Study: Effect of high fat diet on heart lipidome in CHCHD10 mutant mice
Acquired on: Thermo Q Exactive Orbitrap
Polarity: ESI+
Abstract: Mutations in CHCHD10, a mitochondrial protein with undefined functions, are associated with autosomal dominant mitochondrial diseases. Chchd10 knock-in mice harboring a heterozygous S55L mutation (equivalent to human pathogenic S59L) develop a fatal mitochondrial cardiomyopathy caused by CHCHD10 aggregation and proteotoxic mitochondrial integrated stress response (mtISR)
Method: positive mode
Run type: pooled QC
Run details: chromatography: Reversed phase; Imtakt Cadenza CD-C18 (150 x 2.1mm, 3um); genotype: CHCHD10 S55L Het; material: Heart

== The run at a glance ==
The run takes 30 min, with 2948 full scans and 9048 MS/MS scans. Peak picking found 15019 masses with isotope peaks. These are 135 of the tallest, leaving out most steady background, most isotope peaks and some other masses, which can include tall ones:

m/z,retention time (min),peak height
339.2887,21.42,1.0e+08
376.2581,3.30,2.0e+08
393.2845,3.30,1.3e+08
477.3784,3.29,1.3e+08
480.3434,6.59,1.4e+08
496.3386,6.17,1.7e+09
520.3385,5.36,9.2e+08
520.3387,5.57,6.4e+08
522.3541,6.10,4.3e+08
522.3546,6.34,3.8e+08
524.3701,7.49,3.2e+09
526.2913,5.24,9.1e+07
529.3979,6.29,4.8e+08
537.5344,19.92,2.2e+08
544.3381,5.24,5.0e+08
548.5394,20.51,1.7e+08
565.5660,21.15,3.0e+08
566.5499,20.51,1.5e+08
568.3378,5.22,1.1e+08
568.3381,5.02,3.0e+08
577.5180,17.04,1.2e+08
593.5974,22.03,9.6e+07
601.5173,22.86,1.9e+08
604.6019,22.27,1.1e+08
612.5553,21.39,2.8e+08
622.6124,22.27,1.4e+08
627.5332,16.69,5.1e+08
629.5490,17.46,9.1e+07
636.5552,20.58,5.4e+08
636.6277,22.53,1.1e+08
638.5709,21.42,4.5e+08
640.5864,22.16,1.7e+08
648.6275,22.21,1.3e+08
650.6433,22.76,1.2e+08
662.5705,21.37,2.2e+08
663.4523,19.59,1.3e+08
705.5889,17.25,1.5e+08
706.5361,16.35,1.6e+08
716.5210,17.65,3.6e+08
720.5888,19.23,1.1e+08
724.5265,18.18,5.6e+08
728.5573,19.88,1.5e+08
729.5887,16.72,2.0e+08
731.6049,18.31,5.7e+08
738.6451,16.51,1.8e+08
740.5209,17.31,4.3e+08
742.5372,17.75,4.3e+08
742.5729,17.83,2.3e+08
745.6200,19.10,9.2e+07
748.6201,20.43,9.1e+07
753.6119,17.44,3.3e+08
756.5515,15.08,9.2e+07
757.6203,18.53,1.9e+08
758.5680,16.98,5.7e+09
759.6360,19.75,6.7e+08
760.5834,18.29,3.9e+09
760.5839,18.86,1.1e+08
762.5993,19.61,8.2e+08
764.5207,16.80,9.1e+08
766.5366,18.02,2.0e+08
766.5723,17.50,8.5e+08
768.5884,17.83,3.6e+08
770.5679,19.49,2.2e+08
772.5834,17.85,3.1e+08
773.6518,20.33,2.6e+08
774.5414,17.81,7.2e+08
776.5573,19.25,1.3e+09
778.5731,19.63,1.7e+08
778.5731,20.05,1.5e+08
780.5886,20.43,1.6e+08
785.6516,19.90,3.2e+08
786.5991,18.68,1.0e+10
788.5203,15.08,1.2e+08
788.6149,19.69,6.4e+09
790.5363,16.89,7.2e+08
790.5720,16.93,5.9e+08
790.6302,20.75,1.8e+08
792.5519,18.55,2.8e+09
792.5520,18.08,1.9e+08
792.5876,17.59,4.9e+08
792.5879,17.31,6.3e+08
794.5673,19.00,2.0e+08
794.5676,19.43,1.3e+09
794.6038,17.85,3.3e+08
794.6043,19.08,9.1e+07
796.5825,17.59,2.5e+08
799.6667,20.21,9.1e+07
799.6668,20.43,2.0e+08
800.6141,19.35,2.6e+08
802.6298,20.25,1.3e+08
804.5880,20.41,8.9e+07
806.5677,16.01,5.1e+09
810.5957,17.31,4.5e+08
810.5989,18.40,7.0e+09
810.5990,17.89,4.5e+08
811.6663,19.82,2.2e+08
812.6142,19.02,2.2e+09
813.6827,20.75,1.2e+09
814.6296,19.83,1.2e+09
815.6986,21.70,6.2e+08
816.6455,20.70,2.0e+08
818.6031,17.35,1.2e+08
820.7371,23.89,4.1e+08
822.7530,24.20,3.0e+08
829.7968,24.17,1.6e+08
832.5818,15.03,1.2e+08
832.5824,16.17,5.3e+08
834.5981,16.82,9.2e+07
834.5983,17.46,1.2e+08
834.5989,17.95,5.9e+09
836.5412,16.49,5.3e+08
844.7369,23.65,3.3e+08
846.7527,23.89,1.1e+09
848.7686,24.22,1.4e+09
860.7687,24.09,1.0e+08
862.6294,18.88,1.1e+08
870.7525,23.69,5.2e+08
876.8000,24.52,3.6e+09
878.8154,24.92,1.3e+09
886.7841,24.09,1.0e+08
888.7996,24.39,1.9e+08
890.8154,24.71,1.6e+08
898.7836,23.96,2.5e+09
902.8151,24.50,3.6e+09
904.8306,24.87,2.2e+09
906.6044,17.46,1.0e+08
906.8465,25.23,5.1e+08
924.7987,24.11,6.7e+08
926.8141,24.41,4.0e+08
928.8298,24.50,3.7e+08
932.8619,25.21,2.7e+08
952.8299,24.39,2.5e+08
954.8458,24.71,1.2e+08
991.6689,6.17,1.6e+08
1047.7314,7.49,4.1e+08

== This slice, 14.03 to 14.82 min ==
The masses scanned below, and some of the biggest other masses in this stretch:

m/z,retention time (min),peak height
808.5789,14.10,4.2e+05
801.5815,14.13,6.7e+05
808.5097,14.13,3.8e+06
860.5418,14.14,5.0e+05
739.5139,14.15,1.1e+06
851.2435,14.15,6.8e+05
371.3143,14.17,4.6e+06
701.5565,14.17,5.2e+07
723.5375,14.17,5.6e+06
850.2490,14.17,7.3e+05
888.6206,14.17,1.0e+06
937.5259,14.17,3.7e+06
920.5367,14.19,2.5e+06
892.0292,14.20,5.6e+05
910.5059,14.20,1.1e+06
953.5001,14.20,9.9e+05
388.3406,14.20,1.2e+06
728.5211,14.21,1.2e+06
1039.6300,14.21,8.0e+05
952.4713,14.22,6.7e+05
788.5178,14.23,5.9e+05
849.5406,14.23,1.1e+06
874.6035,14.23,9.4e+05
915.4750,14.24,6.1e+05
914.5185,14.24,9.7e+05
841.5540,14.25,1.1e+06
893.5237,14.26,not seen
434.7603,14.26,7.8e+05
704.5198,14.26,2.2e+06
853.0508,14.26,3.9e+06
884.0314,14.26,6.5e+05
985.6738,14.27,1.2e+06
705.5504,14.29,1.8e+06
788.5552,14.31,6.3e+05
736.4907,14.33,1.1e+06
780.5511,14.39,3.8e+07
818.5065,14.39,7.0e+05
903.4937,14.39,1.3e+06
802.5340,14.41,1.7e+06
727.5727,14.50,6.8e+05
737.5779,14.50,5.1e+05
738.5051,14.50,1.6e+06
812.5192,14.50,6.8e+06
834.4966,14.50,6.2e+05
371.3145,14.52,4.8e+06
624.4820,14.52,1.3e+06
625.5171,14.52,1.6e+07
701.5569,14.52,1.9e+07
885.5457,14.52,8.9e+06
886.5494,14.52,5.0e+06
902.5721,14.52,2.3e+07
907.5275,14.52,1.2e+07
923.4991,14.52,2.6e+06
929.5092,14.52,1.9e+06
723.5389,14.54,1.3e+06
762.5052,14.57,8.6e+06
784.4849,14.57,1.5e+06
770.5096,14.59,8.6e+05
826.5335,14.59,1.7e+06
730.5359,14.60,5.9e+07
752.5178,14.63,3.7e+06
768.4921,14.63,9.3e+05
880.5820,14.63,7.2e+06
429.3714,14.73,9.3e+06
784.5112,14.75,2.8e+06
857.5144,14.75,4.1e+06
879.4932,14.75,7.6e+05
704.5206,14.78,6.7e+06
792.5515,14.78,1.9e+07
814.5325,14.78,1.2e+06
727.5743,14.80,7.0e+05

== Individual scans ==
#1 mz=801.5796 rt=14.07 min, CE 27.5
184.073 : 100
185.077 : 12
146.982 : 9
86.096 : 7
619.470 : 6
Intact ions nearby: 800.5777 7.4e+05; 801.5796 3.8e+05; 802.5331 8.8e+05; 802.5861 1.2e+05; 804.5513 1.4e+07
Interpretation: Ion formula probably C44H83NO9P+. (p = 0.87) Likely class: Glycerophospholipids. The selected precursor is its M+1 isotope peak.

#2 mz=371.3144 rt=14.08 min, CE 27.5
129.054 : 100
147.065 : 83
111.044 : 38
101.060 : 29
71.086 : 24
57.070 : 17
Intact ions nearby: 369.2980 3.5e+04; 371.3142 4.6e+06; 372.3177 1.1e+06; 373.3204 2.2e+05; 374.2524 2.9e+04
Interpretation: Neutral formula C22H42O4 ([M+H]+); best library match Di(2-ethylhexyl) adipate, SMILES CCCCC(CC)COC(=O)CCCCC(=O)OCC(CC)CCCC. Class: Fatty Acyls.
Peaks: 57.070: C4H9+ (piece *CCCC) | 71.086: C5H11+ | 101.060: C5H9O2+ | 111.044: C6H7O2+ | 129.054: C6H9O3+ | 147.065: C6H11O4+

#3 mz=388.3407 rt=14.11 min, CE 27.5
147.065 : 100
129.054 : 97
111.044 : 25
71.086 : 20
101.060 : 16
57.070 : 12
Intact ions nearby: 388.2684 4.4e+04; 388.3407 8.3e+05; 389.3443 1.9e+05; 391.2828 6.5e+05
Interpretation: The ion is C22H46NO4+. (p = 1.00). Likely class: Fatty Acyls.
Peaks: 57.070: C4H9+ | 71.086: C5H11+ | 101.060: C5H9O2+ | 111.044: C6H7O2+ | 129.054: C6H9O3+ | 147.065: C6H11O4+

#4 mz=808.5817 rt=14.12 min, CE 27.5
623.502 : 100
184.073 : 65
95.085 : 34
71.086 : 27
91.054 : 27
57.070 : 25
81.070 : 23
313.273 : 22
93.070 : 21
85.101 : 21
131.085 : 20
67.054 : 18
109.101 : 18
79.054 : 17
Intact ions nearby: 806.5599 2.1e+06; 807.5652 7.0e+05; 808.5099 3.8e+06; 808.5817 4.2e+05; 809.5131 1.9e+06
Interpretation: Ion formula probably C46H83NO8P+. Another ion of the same compound would help confirm this. (p = 0.67) The spectrum may be mixed.
Peaks: 57.070: C4H9+ | 67.054: C5H7+ | 71.086: C5H11+ | 79.054: C6H7+ | 81.070: C6H9+ | 85.101: C6H13+ | 91.054: C7H7+ | 93.070: C7H9+ | 95.085: C7H11+ | 109.101: C8H13+ | 131.085: C10H11+ | 313.273: C19H37O3+

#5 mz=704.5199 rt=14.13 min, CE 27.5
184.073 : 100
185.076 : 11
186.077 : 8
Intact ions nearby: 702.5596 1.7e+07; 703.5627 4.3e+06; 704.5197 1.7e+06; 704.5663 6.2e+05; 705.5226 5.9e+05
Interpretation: Lipid: PC 30:1 (C38H74NO8P, [M+H]+). Only the total of carbons and double bonds is known.

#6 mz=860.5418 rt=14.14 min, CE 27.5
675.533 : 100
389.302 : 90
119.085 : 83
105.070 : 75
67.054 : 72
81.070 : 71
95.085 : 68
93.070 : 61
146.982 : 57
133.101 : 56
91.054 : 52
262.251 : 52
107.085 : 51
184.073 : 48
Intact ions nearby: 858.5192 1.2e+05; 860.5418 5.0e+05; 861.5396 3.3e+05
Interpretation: C48H79NO10P+; most likely C48H78NO10P as [M+H]+. No structure assigned. (p = 0.98). Likely class: Glycerophospholipids.
Peaks: 67.054: C5H7+ | 81.070: C6H9+ | 91.054: C7H7+ | 93.070: C7H9+ | 95.085: C7H11+ | 105.070: C8H9+ | 107.085: C8H11+ | 119.085: C9H11+ | 133.101: C10H13+

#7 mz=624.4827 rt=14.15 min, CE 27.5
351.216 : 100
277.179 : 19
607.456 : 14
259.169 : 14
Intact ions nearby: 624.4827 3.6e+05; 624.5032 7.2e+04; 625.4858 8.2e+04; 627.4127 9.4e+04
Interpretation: Ion formula probably C36H66NO7+. (p = 0.70).
Peaks: 259.169: C17H23O2+ | 277.179: C17H25O3+ | 351.216: C20H31O5+ | 607.456: C36H63O7+ (NH3 lost)

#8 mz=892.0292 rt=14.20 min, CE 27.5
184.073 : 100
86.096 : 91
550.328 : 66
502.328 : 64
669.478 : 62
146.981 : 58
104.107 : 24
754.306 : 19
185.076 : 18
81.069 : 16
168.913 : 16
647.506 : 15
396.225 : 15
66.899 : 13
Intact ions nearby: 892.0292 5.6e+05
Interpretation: Small ions: 104.107 C5H14NO+, 86.096 C5H12N+, 81.069 C6H9+. Formula: undetermined. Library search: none.

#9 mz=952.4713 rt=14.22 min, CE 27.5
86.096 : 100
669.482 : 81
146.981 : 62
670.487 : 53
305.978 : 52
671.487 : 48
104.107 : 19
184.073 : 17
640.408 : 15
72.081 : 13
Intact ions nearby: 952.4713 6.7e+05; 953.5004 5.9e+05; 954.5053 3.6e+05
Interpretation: Small ions: 104.107 C5H14NO+, 86.096 C5H12N+, 72.081 C4H10N+. Formula: undetermined. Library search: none.

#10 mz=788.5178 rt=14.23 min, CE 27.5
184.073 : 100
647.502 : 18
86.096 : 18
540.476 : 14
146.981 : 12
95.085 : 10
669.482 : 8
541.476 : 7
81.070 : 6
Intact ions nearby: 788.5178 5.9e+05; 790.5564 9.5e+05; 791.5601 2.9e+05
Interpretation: The ion is C45H75NO8P+. (p = 1.00). Likely class: Glycerophospholipids.
Peaks: 81.070: C6H9+ | 86.096: C5H12N+ | 95.085: C7H11+ | 540.476: C36H62NO2+ | 647.502: C43H67O4+ | 669.482: C38H70O7P+

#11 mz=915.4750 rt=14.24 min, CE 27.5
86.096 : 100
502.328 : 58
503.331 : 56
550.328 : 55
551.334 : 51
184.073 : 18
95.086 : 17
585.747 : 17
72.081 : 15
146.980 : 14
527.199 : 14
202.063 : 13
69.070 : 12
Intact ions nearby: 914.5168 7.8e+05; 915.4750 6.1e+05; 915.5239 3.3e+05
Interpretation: Small ions: 95.086 C7H11+, 86.096 C5H12N+, 72.081 C4H10N+, 69.070 C5H9+. Formula: undetermined. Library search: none.

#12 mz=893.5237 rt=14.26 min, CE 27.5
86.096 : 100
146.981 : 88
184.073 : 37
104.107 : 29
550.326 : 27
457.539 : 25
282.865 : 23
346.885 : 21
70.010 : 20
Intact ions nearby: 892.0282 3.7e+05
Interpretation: Small ions: 104.107 C5H14NO+, 86.096 C5H12N+. Formula: undetermined. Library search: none.

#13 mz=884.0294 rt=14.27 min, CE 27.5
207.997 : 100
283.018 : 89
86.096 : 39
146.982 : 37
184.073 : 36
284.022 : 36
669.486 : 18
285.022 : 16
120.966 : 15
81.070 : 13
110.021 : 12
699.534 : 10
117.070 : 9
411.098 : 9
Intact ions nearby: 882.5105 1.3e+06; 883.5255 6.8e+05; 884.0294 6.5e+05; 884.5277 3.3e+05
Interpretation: Small ions: 117.070 C9H9+, 86.096 C5H12N+, 81.070 C6H9+. Formula: undetermined. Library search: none. The spectrum may be mixed.

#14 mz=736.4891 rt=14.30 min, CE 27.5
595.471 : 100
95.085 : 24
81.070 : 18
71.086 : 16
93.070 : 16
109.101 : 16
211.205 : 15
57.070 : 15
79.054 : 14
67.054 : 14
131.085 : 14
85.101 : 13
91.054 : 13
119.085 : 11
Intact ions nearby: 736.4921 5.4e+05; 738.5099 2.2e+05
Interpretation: phosphatidylethanolamine; PE 36:6; C41H70NO8P; [M+H]+.
Peaks: 57.070: C4H9+ | 67.054: C5H7+ | 71.086: C5H11+ | 79.054: C6H7+ | 81.070: C6H9+ | 85.101: C6H13+ | 91.054: C7H7+ | 93.070: C7H9+ | 95.085: C7H11+ | 109.101: C8H13+ | 119.085: C9H11+ | 131.085: C10H11+ | 211.205: C14H27O+ | 595.471: C39H63O4+

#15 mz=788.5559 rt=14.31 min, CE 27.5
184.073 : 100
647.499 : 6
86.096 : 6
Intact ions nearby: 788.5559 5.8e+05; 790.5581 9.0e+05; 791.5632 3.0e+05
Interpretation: Level 3: PC O-38:8 | C46H78NO7P | [M+H]+. Sum composition; the individual chains are not resolved.
Peaks: 86.096: C5H12N+ | 647.499: C36H72O7P+

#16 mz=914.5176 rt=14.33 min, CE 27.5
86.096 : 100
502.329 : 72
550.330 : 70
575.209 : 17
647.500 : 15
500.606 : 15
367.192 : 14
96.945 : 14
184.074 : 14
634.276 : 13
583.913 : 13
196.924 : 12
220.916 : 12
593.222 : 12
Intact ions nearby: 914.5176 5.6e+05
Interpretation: Small ions: 86.096 C5H12N+. Formula: undetermined. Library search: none.

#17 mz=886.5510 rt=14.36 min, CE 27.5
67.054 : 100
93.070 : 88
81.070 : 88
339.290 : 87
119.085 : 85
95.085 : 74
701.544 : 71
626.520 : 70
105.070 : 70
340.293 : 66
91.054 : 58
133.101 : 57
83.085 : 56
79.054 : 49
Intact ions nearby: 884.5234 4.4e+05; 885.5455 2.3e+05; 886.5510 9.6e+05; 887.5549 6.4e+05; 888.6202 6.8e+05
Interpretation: Small ions: 133.101 C10H13+, 119.085 C9H11+, 105.070 C8H9+, 95.085 C7H11+, 93.070 C7H9+, 91.054 C7H7+, 83.085 C6H11+, 81.070 C6H9+, 79.054 C6H7+, 67.054 C5H7+. Formula: undetermined. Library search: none.

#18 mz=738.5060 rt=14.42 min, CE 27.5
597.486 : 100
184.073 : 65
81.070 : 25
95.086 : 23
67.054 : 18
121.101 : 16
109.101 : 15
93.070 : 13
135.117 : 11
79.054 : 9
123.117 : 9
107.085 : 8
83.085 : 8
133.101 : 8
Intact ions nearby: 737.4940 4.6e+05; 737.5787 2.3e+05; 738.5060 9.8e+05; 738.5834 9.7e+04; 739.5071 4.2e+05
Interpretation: The ion is C41H73NO8P+. (p = 0.99). Likely class: Glycerophospholipids.
Peaks: 67.054: C5H7+ | 79.054: C6H7+ | 81.070: C6H9+ | 83.085: C6H11+ | 93.070: C7H9+ | 95.086: C7H11+ | 107.085: C8H11+ | 109.101: C8H13+ | 121.101: C9H13+ | 123.117: C9H15+ | 133.101: C10H13+ | 135.117: C10H15+ | 597.486: C39H65O4+

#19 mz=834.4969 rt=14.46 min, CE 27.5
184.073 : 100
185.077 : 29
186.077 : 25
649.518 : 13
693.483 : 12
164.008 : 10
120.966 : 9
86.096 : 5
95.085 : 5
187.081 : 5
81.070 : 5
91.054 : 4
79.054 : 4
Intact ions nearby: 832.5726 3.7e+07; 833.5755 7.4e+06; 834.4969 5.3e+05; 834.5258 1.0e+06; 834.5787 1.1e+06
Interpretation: Small ions: 95.085 C7H11+, 86.096 C5H12N+. Formula: undetermined. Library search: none. The spectrum may be mixed.

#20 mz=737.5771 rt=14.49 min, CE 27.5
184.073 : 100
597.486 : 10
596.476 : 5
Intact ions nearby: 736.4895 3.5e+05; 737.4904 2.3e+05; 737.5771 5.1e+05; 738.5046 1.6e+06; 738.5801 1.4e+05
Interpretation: Candidate ion formulas, none certain: C39H82N2O8P+, score 0.15. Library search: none.

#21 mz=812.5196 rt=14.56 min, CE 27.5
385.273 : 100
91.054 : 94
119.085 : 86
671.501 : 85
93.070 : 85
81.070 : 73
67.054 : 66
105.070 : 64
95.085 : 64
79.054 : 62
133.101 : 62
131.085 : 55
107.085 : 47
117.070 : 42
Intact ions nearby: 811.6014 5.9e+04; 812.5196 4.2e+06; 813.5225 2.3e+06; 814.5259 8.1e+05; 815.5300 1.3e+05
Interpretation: The ion is C47H75NO8P+. (p = 1.00). Likely class: Glycerophospholipids.
Peaks: 67.054: C5H7+ | 79.054: C6H7+ | 81.070: C6H9+ | 91.054: C7H7+ | 93.070: C7H9+ | 95.085: C7H11+ | 105.070: C8H9+ | 107.085: C8H11+ | 117.070: C9H9+ | 119.085: C9H11+ | 131.085: C10H11+ | 133.101: C10H13+ | 385.273: C25H37O3+ | 671.501: C45H67O4+

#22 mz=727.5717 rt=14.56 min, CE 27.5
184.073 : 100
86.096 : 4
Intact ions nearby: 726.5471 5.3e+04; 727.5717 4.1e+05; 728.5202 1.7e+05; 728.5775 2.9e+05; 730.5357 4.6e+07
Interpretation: C41H80N2O6P+; most likely C41H79N2O6P as [M+H]+. No structure assigned. (p = 0.97). Likely class: Sphingolipids.
Peaks: 86.096: C5H12N+

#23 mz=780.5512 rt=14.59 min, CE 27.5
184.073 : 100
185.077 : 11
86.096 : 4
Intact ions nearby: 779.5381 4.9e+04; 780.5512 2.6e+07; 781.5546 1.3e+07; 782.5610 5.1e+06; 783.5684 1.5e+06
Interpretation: C44H79NO8P+; most likely C44H78NO8P as [M+H]+. No structure assigned. (p = 1.00). Likely class: Glycerophospholipids.
Peaks: 86.096: C5H12N+

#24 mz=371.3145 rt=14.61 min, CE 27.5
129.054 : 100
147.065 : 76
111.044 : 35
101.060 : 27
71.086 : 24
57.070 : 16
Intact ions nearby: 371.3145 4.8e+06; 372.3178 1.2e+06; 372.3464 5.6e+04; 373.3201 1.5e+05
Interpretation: Neutral formula C22H42O4 ([M+H]+); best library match Di(2-ethylhexyl) adipate, SMILES CCCCC(CC)COC(=O)CCCCC(=O)OCC(CC)CCCC. Class: Fatty Acyls.
Peaks: 57.070: C4H9+ (piece *CCCC) | 71.086: C5H11+ | 101.060: C5H9O2+ | 111.044: C6H7O2+ | 129.054: C6H9O3+ | 147.065: C6H11O4+

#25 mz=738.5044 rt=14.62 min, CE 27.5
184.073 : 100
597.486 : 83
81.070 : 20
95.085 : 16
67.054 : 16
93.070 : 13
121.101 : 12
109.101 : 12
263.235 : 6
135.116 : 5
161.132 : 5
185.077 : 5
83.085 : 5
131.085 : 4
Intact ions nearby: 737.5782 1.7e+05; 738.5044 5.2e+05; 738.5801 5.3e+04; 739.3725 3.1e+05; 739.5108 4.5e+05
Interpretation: The ion is C41H73NO8P+. (p = 0.99). Likely class: Glycerophospholipids.
Peaks: 67.054: C5H7+ | 81.070: C6H9+ | 83.085: C6H11+ | 93.070: C7H9+ | 95.085: C7H11+ | 109.101: C8H13+ | 121.101: C9H13+ | 131.085: C10H11+ | 135.116: C10H15+ | 161.132: C12H17+

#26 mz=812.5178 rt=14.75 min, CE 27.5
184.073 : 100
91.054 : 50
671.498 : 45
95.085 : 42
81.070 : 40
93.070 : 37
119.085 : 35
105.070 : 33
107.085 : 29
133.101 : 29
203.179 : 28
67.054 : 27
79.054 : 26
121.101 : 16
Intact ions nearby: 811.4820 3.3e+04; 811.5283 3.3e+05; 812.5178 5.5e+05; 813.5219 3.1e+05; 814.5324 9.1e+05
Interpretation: The ion is C47H75NO8P+. (p = 0.99). Likely class: Glycerophospholipids.
Peaks: 67.054: C5H7+ | 79.054: C6H7+ | 81.070: C6H9+ | 91.054: C7H7+ | 93.070: C7H9+ | 95.085: C7H11+ | 105.070: C8H9+ | 107.085: C8H11+ | 119.085: C9H11+ | 121.101: C9H13+ | 133.101: C10H13+ | 203.179: C15H23+

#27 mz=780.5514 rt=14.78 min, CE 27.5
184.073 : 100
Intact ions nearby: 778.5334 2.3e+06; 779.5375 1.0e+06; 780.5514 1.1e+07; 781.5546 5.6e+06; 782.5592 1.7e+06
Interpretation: C44H79NO8P+; most likely C44H78NO8P as [M+H]+. No structure assigned. (p = 1.00) Likely class: Glycerophospholipids.

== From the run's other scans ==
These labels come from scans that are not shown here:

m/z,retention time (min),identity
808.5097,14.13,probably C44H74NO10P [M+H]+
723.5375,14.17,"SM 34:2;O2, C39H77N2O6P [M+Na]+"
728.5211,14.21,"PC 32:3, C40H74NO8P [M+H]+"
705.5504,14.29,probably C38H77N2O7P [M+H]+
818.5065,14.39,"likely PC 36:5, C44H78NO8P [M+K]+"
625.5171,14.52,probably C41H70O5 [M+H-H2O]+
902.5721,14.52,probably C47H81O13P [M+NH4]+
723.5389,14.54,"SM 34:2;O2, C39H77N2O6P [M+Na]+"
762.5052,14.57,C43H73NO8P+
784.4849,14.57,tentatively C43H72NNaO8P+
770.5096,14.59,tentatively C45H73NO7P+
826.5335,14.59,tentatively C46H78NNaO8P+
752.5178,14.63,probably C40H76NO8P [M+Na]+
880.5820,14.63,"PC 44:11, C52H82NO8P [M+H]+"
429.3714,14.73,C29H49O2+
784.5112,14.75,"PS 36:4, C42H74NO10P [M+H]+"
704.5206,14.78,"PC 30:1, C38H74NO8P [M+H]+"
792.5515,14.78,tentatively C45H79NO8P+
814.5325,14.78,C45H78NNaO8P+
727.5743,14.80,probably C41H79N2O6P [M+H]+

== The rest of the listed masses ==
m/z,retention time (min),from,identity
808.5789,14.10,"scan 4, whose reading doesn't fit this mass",no label
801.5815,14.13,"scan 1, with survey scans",probably an isotope peak of 800.5777
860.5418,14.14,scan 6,probably C48H78NO10P [M+H]+
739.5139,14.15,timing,probably [M+K]+ of the molecule that gives 723.5375 (SM 34:2;O2)
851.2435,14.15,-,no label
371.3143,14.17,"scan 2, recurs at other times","putatively Di(2-ethylhexyl) adipate, C22H42O4 [M+H]+, usually a lab contaminant (perhaps background, or a peak's tail)"
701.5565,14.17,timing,probably [M+H]+ of the molecule that gives 723.5375 (SM 34:2;O2)
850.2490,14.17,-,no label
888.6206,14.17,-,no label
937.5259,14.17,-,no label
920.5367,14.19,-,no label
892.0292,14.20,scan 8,no label
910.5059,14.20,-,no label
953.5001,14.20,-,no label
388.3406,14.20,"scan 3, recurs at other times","C22H46NO4+ (perhaps background, or a peak's tail)"
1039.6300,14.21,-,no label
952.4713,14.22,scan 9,no label
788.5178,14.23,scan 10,C45H75NO8P+
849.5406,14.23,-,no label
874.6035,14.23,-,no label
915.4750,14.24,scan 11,no label
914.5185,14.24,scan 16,no label
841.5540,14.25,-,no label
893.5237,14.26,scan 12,no label
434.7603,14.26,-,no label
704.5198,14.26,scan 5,"PC 30:1, C38H74NO8P [M+H]+"
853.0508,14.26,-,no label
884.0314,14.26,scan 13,no label
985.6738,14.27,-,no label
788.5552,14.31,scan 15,"PC O-38:8, C46H78NO7P [M+H]+"
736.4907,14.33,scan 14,"PE 36:6, C41H70NO8P [M+H]+"
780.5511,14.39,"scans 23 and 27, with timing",probably [M+H]+ of the molecule that gives 818.5065 (likely PC 36:5)
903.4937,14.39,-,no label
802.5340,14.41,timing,probably [M+Na]+ of the molecule that gives 818.5065 (likely PC 36:5)
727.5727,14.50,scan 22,probably C41H79N2O6P [M+H]+
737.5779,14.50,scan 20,no label
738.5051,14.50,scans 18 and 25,C41H73NO8P+
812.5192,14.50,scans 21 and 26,C47H75NO8P+
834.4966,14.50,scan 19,no label
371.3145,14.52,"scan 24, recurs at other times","putatively Di(2-ethylhexyl) adipate, C22H42O4 [M+H]+, usually a lab contaminant (perhaps background, or a peak's tail)"
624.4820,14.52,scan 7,tentatively C36H66NO7+
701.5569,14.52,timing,probably [M+H]+ of the molecule that gives 723.5389 (SM 34:2;O2)
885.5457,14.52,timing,probably [M+H]+ of the molecule that gives 902.5721 (C47H81O13P)
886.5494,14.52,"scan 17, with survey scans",probably an isotope peak of 885.5457
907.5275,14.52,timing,probably [M+Na]+ of the molecule that gives 902.5721 (C47H81O13P)
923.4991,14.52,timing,probably [M+K]+ of the molecule that gives 902.5721 (C47H81O13P)
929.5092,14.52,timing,probably [M+2Na-H]+ of the molecule that gives 902.5721 (C47H81O13P)
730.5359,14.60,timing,probably [M+H]+ of the molecule that gives 752.5178 (C40H76NO8P)
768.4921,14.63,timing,probably [M+K]+ of the molecule that gives 752.5178 (C40H76NO8P)
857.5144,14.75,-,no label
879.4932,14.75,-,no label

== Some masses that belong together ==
- At 14.17 min, 3 masses probably come from one molecule, SM 34:2;O2 (C39H77N2O6P): 723.5375 [M+Na]+, 701.5565 [M+H]+ and 739.5139 [M+K]+.
- At 14.39 min, 3 masses probably come from one molecule, likely PC 36:5 (C44H78NO8P): 818.5065 [M+K]+, 780.5511 [M+H]+ and 802.5340 [M+Na]+.
- At 14.52 min, 5 masses probably come from one molecule, C47H81O13P: 902.5721 [M+NH4]+, 885.5457 [M+H]+, 907.5275 [M+Na]+, 923.4991 [M+K]+ and 929.5092 [M+2Na-H]+.
- At 14.54 min, 2 masses probably come from one molecule, SM 34:2;O2 (C39H77N2O6P): 723.5389 [M+Na]+ and 701.5569 [M+H]+.
- At 14.63 min, 3 masses probably come from one molecule, C40H76NO8P: 752.5178 [M+Na]+, 730.5359 [M+H]+ and 768.4921 [M+K]+.